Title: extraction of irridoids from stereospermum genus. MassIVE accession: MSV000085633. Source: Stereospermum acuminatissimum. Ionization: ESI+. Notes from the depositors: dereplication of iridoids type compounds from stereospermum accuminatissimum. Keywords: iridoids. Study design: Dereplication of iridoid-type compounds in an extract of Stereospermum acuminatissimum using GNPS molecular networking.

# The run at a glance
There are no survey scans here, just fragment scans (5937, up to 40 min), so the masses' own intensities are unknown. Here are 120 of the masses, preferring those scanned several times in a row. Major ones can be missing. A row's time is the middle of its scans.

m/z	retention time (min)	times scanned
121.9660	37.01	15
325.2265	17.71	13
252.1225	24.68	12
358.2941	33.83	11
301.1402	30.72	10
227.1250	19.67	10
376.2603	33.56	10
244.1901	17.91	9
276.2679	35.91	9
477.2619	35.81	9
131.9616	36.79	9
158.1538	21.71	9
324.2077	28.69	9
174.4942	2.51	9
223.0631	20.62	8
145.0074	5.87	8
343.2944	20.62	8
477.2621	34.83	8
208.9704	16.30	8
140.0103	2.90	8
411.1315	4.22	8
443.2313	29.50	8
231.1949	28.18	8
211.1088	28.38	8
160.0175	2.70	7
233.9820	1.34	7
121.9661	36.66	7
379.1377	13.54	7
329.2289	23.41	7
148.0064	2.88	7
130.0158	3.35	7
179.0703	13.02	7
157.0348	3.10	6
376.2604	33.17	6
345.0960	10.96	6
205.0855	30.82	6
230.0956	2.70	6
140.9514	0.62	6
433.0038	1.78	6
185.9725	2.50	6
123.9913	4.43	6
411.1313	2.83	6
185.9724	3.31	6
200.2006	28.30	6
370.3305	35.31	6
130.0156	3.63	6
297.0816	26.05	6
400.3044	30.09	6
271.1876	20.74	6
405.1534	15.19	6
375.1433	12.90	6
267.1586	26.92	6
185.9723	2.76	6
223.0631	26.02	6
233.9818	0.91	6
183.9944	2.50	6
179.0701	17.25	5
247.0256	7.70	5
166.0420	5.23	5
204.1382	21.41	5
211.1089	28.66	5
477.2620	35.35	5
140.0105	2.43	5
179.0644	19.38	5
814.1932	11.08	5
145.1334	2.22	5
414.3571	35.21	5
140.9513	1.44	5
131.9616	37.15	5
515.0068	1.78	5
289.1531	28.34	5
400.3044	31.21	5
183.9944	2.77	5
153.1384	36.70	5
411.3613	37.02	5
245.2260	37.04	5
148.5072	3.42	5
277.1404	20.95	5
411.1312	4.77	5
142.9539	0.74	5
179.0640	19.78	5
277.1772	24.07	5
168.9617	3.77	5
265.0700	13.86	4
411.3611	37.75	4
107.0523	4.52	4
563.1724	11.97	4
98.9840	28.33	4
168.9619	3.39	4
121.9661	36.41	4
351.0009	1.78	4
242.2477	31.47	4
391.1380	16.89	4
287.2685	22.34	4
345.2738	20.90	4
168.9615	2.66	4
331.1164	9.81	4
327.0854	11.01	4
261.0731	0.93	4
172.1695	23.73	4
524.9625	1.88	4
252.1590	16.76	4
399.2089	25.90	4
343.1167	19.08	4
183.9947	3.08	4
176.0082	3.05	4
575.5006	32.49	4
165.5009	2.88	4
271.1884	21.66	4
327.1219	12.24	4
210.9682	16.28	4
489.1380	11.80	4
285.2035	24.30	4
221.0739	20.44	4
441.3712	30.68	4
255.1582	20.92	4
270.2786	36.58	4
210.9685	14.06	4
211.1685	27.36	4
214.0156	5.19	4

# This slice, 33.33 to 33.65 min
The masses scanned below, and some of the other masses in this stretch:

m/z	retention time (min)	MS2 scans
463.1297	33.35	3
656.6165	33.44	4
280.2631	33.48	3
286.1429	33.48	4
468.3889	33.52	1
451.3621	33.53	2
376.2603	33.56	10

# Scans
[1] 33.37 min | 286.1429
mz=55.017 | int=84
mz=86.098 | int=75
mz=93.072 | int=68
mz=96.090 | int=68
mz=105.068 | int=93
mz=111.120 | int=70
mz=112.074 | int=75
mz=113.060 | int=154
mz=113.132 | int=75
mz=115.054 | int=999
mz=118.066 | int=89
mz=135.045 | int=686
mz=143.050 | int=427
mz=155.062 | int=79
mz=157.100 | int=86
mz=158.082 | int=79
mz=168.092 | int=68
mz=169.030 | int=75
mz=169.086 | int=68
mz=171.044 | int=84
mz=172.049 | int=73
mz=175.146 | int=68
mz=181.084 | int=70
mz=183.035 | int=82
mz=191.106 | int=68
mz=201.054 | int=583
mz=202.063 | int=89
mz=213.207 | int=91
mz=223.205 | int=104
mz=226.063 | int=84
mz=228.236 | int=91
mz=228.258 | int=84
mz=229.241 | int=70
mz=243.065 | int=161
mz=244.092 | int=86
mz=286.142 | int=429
Ion formula C17H20NO3+; adduct and structure open. (p = 1.00). Likely class: Benzodioxoles.
Peak formulas, by exact mass: 55.017: C3H3O+; 113.060: C6H9O2+; 115.054: C9H7+; 135.045: C8H7O2+; 157.100: C12H13+; 158.082: C7H12NO3+; 169.086: C9H13O3+; 171.044: C11H7O2+; 201.054: C12H9O3+ loss of C5H11N; 286.142: C17H20NO3+ (precursor)

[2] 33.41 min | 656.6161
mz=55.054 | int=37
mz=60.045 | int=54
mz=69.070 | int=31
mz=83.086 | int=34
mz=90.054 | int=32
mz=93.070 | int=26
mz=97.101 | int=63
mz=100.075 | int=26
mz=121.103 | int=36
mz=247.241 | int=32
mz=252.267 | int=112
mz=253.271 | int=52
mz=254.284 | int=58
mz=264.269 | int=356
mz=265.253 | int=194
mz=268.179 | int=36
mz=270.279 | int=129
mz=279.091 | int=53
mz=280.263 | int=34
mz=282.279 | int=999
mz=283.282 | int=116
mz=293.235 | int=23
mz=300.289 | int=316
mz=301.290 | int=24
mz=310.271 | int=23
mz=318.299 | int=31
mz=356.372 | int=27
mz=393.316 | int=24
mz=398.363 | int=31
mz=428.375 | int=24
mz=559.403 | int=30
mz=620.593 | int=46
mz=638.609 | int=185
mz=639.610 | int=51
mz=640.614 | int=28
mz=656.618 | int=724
Likely formula C40H81NO5 ([M+H]+, ion C40H82NO5+). (p = 0.94).
Peak formulas, by exact mass: 60.045: C2H6NO+; 97.101: C7H13+; 254.284: C17H36N+; 264.269: C18H34N+; 265.253: C18H33O+; 270.279: C17H36NO+; 282.279: C18H36NO+; 300.289: C18H38NO2+; 638.609: C40H80NO4+ loss of H2O; 656.618: C40H82NO5+ (precursor)

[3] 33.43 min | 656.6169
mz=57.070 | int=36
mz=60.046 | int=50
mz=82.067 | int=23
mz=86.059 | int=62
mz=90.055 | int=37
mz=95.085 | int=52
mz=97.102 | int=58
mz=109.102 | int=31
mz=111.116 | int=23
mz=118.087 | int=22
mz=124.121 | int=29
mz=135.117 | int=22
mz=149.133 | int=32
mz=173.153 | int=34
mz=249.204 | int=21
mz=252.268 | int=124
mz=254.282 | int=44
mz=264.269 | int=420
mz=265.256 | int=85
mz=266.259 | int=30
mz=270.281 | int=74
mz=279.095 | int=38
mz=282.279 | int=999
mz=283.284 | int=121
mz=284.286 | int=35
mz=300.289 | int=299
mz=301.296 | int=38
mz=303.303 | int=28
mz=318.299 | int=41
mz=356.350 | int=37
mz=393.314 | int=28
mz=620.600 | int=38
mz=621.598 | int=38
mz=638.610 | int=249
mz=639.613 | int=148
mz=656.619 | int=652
Likely formula C40H81NO5 ([M+H]+, ion C40H82NO5+). (p = 0.94).
Peak formulas, by exact mass: 86.059: C4H8NO+; 95.085: C7H11+; 97.102: C7H13+; 252.268: C17H34N+; 264.269: C18H34N+; 282.279: C18H36NO+; 300.289: C18H38NO2+; 318.299: C18H40NO3+; 638.610: C40H80NO4+ loss of H2O; 656.619: C40H82NO5+ (precursor)

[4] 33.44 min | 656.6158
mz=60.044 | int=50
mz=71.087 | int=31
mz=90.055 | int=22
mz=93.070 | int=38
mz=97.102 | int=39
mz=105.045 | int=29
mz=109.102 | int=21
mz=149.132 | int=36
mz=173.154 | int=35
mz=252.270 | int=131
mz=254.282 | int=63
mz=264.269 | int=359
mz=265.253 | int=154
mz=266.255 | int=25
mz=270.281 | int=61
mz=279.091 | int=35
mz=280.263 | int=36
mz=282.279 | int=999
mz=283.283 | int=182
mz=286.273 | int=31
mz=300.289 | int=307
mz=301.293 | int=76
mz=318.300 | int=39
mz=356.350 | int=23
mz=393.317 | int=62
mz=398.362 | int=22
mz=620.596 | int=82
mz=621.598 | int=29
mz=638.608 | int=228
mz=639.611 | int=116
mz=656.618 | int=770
Likely formula C40H81NO5 ([M+H]+, ion C40H82NO5+). (p = 0.94).
Peak formulas, by exact mass: 60.044: C2H6NO+; 264.269: C18H34N+; 265.253: C18H33O+; 282.279: C18H36NO+; 300.289: C18H38NO2+; 620.596: C40H78NO3+ loss of 2 H2O; 638.608: C40H80NO4+ loss of H2O; 656.618: C40H82NO5+ (precursor)

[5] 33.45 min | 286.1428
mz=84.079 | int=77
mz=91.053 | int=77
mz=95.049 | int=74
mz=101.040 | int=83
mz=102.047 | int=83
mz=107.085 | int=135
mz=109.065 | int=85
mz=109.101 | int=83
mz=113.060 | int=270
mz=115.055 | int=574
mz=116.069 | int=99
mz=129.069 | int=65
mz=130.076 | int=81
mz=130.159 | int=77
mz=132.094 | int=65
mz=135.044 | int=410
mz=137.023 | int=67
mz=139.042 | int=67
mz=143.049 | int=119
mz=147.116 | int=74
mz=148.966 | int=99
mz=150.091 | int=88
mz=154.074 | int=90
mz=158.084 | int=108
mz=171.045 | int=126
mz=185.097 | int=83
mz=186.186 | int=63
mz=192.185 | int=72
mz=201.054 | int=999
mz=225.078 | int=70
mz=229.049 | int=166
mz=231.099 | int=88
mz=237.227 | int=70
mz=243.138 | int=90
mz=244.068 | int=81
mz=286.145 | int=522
Ion formula C17H20NO3+; adduct and structure open. (p = 1.00).
Peak formulas, by exact mass: 91.053: C7H7+; 95.049: C6H7O+; 107.085: C8H11+; 109.065: C7H9O+; 109.101: C8H13+; 113.060: C6H9O2+; 115.055: C9H7+; 129.069: C10H9+; 135.044: C8H7O2+; 137.023: C7H5O3+; 143.049: C10H7O+; 147.116: C11H15+; 150.091: C9H12NO+; 201.054: C12H9O3+ loss of C5H11N; 243.138: C16H19O2+ loss of HNCO; 286.145: C17H20NO3+ (precursor)

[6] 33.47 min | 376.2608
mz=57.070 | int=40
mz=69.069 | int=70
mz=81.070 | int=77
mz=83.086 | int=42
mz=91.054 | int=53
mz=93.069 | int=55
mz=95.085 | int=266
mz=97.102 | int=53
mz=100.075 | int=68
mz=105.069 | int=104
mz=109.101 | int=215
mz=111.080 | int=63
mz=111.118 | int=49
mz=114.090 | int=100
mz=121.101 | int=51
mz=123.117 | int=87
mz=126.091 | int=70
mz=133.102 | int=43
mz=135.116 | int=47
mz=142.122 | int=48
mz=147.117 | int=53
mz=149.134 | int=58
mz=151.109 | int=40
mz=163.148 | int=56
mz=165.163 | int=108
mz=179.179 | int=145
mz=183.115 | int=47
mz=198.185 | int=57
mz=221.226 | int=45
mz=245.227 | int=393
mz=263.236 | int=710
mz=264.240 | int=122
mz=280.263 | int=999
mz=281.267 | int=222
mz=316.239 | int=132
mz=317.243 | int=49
Small ions: 165.163 C12H21+, 163.148 C12H19+, 147.117 C11H15+, 126.091 C7H12NO+, 123.117 C9H15+, 121.101 C9H13+, 111.080 C7H11O+, 109.101 C8H13+, 105.069 C8H9+, 100.075 C5H10NO+, 97.102 C7H13+, 95.085 C7H11+, 91.054 C7H7+, 81.070 C6H9+.

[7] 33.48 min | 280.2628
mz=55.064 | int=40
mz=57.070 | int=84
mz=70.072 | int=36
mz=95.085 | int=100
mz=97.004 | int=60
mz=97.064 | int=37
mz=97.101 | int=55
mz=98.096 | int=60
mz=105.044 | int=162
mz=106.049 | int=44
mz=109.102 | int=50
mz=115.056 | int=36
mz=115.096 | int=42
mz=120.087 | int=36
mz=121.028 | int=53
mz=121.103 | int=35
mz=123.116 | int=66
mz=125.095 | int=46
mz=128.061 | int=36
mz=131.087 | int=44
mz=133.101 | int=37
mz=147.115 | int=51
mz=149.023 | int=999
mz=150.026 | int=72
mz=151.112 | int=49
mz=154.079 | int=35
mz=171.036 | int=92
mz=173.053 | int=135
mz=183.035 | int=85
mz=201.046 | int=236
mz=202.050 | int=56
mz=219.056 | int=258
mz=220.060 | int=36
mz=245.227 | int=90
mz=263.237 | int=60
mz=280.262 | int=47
Small ions: 98.096 C6H12N+, 97.101 C7H13+, 95.085 C7H11+, 57.070 C4H9+.

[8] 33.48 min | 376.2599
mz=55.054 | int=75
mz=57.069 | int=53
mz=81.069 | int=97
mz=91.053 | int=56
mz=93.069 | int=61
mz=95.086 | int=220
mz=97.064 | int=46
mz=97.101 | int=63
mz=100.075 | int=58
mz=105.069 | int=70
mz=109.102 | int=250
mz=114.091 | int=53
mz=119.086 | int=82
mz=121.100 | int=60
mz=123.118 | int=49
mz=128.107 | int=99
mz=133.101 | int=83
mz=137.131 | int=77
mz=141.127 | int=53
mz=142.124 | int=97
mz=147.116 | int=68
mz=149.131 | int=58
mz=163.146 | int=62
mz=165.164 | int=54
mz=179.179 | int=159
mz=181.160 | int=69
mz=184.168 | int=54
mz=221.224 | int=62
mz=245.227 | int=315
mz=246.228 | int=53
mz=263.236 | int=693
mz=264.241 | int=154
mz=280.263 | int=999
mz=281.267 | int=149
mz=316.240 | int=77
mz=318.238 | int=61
Candidate ion formulas, none certain: C19H39NO4P+, score 0.22. Small ions: 165.164 C12H21+, 147.116 C11H15+, 141.127 C9H17O+, 128.107 C7H14NO+, 109.102 C8H13+, 97.101 C7H13+, 95.086 C7H11+, 55.054 C4H7+.

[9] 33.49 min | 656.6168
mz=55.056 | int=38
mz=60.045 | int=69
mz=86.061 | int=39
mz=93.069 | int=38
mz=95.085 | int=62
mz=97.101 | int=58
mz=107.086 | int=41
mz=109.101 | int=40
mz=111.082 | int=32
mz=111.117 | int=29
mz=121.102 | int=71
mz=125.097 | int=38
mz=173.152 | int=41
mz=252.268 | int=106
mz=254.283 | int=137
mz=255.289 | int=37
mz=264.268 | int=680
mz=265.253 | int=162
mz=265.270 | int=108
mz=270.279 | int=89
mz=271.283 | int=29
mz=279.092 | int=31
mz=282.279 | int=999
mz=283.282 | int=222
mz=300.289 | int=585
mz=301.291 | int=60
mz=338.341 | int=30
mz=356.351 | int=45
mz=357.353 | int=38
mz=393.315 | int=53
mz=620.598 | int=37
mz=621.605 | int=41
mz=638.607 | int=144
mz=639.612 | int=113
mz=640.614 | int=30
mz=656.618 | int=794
Likely formula C40H81NO5 ([M+H]+, ion C40H82NO5+). (p = 0.93).
Peak formulas, by exact mass: 60.045: C2H6NO+; 95.085: C7H11+; 97.101: C7H13+; 107.086: C8H11+; 109.101: C8H13+; 121.102: C9H13+; 252.268: C17H34N+; 254.283: C17H36N+; 264.268: C18H34N+; 265.253: C18H33O+; 270.279: C17H36NO+; 282.279: C18H36NO+; 300.289: C18H38NO2+; 356.351: C22H46NO2+; 638.607: C40H80NO4+ loss of H2O; 656.618: C40H82NO5+ (precursor)

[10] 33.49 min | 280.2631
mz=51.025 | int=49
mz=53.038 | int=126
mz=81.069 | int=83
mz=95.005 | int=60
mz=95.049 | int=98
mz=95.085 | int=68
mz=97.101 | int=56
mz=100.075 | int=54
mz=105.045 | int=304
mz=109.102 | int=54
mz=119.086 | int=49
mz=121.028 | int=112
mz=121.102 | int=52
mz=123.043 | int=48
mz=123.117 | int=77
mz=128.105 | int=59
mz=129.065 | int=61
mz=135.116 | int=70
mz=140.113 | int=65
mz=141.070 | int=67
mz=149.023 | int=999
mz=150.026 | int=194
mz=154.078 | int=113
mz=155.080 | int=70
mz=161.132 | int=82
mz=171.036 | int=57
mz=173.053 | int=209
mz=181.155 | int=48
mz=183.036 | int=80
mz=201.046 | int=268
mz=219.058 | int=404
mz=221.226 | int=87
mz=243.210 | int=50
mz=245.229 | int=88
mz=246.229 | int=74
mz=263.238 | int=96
Ion formula probably C18H34NO+. Some main peaks are unassigned, so the spectrum may be mixed.

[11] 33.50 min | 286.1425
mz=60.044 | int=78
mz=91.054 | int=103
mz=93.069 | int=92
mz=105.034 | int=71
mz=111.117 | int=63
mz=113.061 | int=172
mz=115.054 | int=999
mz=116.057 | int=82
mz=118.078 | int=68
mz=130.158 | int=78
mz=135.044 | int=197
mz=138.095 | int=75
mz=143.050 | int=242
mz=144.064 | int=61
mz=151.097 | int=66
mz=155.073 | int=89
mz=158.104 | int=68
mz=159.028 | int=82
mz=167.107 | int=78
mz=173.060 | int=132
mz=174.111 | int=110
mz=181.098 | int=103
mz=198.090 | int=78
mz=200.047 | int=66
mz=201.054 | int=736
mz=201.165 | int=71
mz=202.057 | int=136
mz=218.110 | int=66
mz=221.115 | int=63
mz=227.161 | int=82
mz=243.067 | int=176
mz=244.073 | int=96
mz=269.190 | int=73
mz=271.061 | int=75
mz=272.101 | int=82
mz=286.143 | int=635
Ion formula C17H20NO3+; adduct and structure open. (p = 1.00). Likely class: Benzodioxoles.
Peak formulas, by exact mass: 60.044: C2H6NO+; 91.054: C7H7+; 93.069: C7H9+; 105.034: C7H5O+; 111.117: C8H15+; 113.061: C6H9O2+; 115.054: C9H7+; 135.044: C8H7O2+; 143.050: C10H7O+; 167.107: C10H15O2+; 173.060: C11H9O2+; 201.054: C12H9O3+ loss of C5H11N; 286.143: C17H20NO3+ (precursor)

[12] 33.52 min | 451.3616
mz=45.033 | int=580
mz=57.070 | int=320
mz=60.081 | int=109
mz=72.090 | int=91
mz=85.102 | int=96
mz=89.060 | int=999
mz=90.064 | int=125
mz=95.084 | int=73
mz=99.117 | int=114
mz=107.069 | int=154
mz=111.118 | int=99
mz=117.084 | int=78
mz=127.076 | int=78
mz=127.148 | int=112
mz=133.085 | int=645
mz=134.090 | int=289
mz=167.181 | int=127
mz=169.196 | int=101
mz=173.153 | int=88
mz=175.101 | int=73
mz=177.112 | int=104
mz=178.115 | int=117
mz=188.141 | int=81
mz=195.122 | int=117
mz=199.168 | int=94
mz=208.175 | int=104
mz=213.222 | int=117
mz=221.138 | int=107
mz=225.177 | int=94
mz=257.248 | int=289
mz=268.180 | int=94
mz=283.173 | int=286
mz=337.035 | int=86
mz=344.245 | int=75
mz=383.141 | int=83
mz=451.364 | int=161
Likely formula C24H50O7 ([M+H]+, ion C24H51O7+). (p = 0.74).
Candidates for C24H50O7 [M+H]+, with the chance of each: Hexaethylene glycol monododecyl ether, CCCCCCCCCCCCOCCOCCOCCOCCOCCOCCO, p=0.37; CCCCCCCCOCCOCCOCCOCCOCCOCCCCCCO, p=0.11; CCCCCCCCCCCCC(O)COCCOCCOCCOCCOCCO, p=0.04; CCCCCCOCCOCCOCCOCCOCCOCCOCCCCCC, p=0.04; CCCCCCCC(CCCC)OCCOCCOCCOCCOCCOCCO, p=0.03; other, p=0.41
Peak formulas, by exact mass: 45.033: C2H5O+; 57.070: C4H9+; 99.117: C7H15+; 127.076: C7H11O2+; 127.148: C9H19+; 169.196: C12H25+; 173.153: C10H21O2+; 195.122: C8H19O5+; 213.222: C14H29O+; 257.248: C16H33O2+; 451.364: C24H51O7+ (precursor)

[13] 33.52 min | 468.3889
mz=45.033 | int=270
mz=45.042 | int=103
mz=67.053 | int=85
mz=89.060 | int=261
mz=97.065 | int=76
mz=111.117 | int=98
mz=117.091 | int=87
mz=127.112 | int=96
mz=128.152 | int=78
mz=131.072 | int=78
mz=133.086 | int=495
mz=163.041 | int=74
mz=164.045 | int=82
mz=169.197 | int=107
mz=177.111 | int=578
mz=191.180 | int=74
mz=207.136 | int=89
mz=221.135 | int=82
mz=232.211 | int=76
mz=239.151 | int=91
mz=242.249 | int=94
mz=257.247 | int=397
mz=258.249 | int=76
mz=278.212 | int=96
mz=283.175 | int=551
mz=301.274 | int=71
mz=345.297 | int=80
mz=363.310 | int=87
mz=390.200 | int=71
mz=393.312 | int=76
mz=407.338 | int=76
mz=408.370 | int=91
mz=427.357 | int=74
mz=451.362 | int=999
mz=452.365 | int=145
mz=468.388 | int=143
Elutes with scan 12, and the two masses fit one molecule, C24H50O7, as [M+H]+ there and [M+NH4]+ here. So this ion is probably C24H54NO7+.
Candidates for C24H50O7 [M+NH4]+, with the chance of each: Hexaethylene glycol monododecyl ether, CCCCCCCCCCCCOCCOCCOCCOCCOCCOCCO, p=0.49; other, p=0.51
Peak formulas, by exact mass: 45.033: C2H5O+; 97.065: C6H9O+; 111.117: C8H15+; 117.091: C6H13O2+; 127.112: C8H15O+; 191.180: C14H23+; 242.249: C15H32NO+; 257.247: C16H33O2+; 283.175: C12H27O7+; 363.310: C20H43O5+; 451.362: C24H51O7+ loss of NH3; 468.388: C24H54NO7+ (precursor)

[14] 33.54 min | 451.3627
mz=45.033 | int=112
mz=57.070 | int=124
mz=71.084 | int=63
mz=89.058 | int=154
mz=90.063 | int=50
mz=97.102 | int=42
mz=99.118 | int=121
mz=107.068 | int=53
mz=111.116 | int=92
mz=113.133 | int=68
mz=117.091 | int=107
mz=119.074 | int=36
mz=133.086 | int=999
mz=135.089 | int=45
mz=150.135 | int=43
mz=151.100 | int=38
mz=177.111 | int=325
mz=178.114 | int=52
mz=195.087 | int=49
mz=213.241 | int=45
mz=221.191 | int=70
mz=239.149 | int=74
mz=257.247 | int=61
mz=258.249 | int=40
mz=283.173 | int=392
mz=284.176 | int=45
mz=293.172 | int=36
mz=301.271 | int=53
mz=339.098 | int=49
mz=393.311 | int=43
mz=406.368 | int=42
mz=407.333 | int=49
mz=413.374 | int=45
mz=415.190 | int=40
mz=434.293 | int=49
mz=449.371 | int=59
Likely formula C24H50O7 ([M+H]+, ion C24H51O7+). (p = 0.74).
Candidates for C24H50O7 [M+H]+, with the chance of each: Hexaethylene glycol monododecyl ether, CCCCCCCCCCCCOCCOCCOCCOCCOCCOCCO, p=0.38; other, p=0.62
Peak formulas, by exact mass: 45.033: C2H5O+; 57.070: C4H9+; 97.102: C7H13+; 111.116: C8H15+; 113.133: C8H17+; 117.091: C6H13O2+; 195.087: C7H15O6+; 221.191: C15H25O+; 239.149: C10H23O6+; 257.247: C16H33O2+

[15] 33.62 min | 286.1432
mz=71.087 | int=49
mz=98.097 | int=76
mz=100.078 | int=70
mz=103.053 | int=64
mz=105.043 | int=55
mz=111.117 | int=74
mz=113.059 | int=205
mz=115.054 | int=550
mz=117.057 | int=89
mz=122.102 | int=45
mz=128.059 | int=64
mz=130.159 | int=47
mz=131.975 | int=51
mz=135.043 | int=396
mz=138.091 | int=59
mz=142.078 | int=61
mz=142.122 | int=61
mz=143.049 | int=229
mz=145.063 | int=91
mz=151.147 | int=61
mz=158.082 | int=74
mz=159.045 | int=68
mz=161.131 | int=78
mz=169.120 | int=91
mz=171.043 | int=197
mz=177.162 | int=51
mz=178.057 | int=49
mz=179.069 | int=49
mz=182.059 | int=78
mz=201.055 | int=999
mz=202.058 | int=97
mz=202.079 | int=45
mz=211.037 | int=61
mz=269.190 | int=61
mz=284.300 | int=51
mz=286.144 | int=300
Ion formula C17H20NO3+; adduct and structure open. (p = 1.00). Likely class: Benzodioxoles.
Peak formulas, by exact mass: 98.097: C6H12N+; 111.117: C8H15+; 113.059: C6H9O2+; 115.054: C9H7+; 135.043: C8H7O2+; 138.091: C8H12NO+; 143.049: C10H7O+; 158.082: C7H12NO3+; 171.043: C11H7O2+; 182.059: C12H8NO+; 201.055: C12H9O3+ loss of C5H11N; 286.144: C17H20NO3+ (precursor)

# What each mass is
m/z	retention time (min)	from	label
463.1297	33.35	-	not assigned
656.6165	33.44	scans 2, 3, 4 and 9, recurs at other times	probably C40H81NO5 [M+H]+ (perhaps background, or a peak's tail)
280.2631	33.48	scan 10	tentatively C18H34NO+ (the spectrum may be mixed)
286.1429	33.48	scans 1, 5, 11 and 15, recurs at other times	C17H20NO3+ (perhaps background, or a peak's tail)
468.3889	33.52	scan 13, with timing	probably [M+NH4]+ of the molecule that gives 451.3621 (C24H50O7), in a PEG-type series, so probably a contaminant
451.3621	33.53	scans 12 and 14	probably C24H50O7 [M+H]+, in a PEG-type series, so probably a contaminant
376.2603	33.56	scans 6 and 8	not assigned

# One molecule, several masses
- At 33.53 min, 2 masses probably come from one molecule, C24H50O7, in a PEG-type series, so probably a contaminant: 451.3621 [M+H]+ and 468.3889 [M+NH4]+.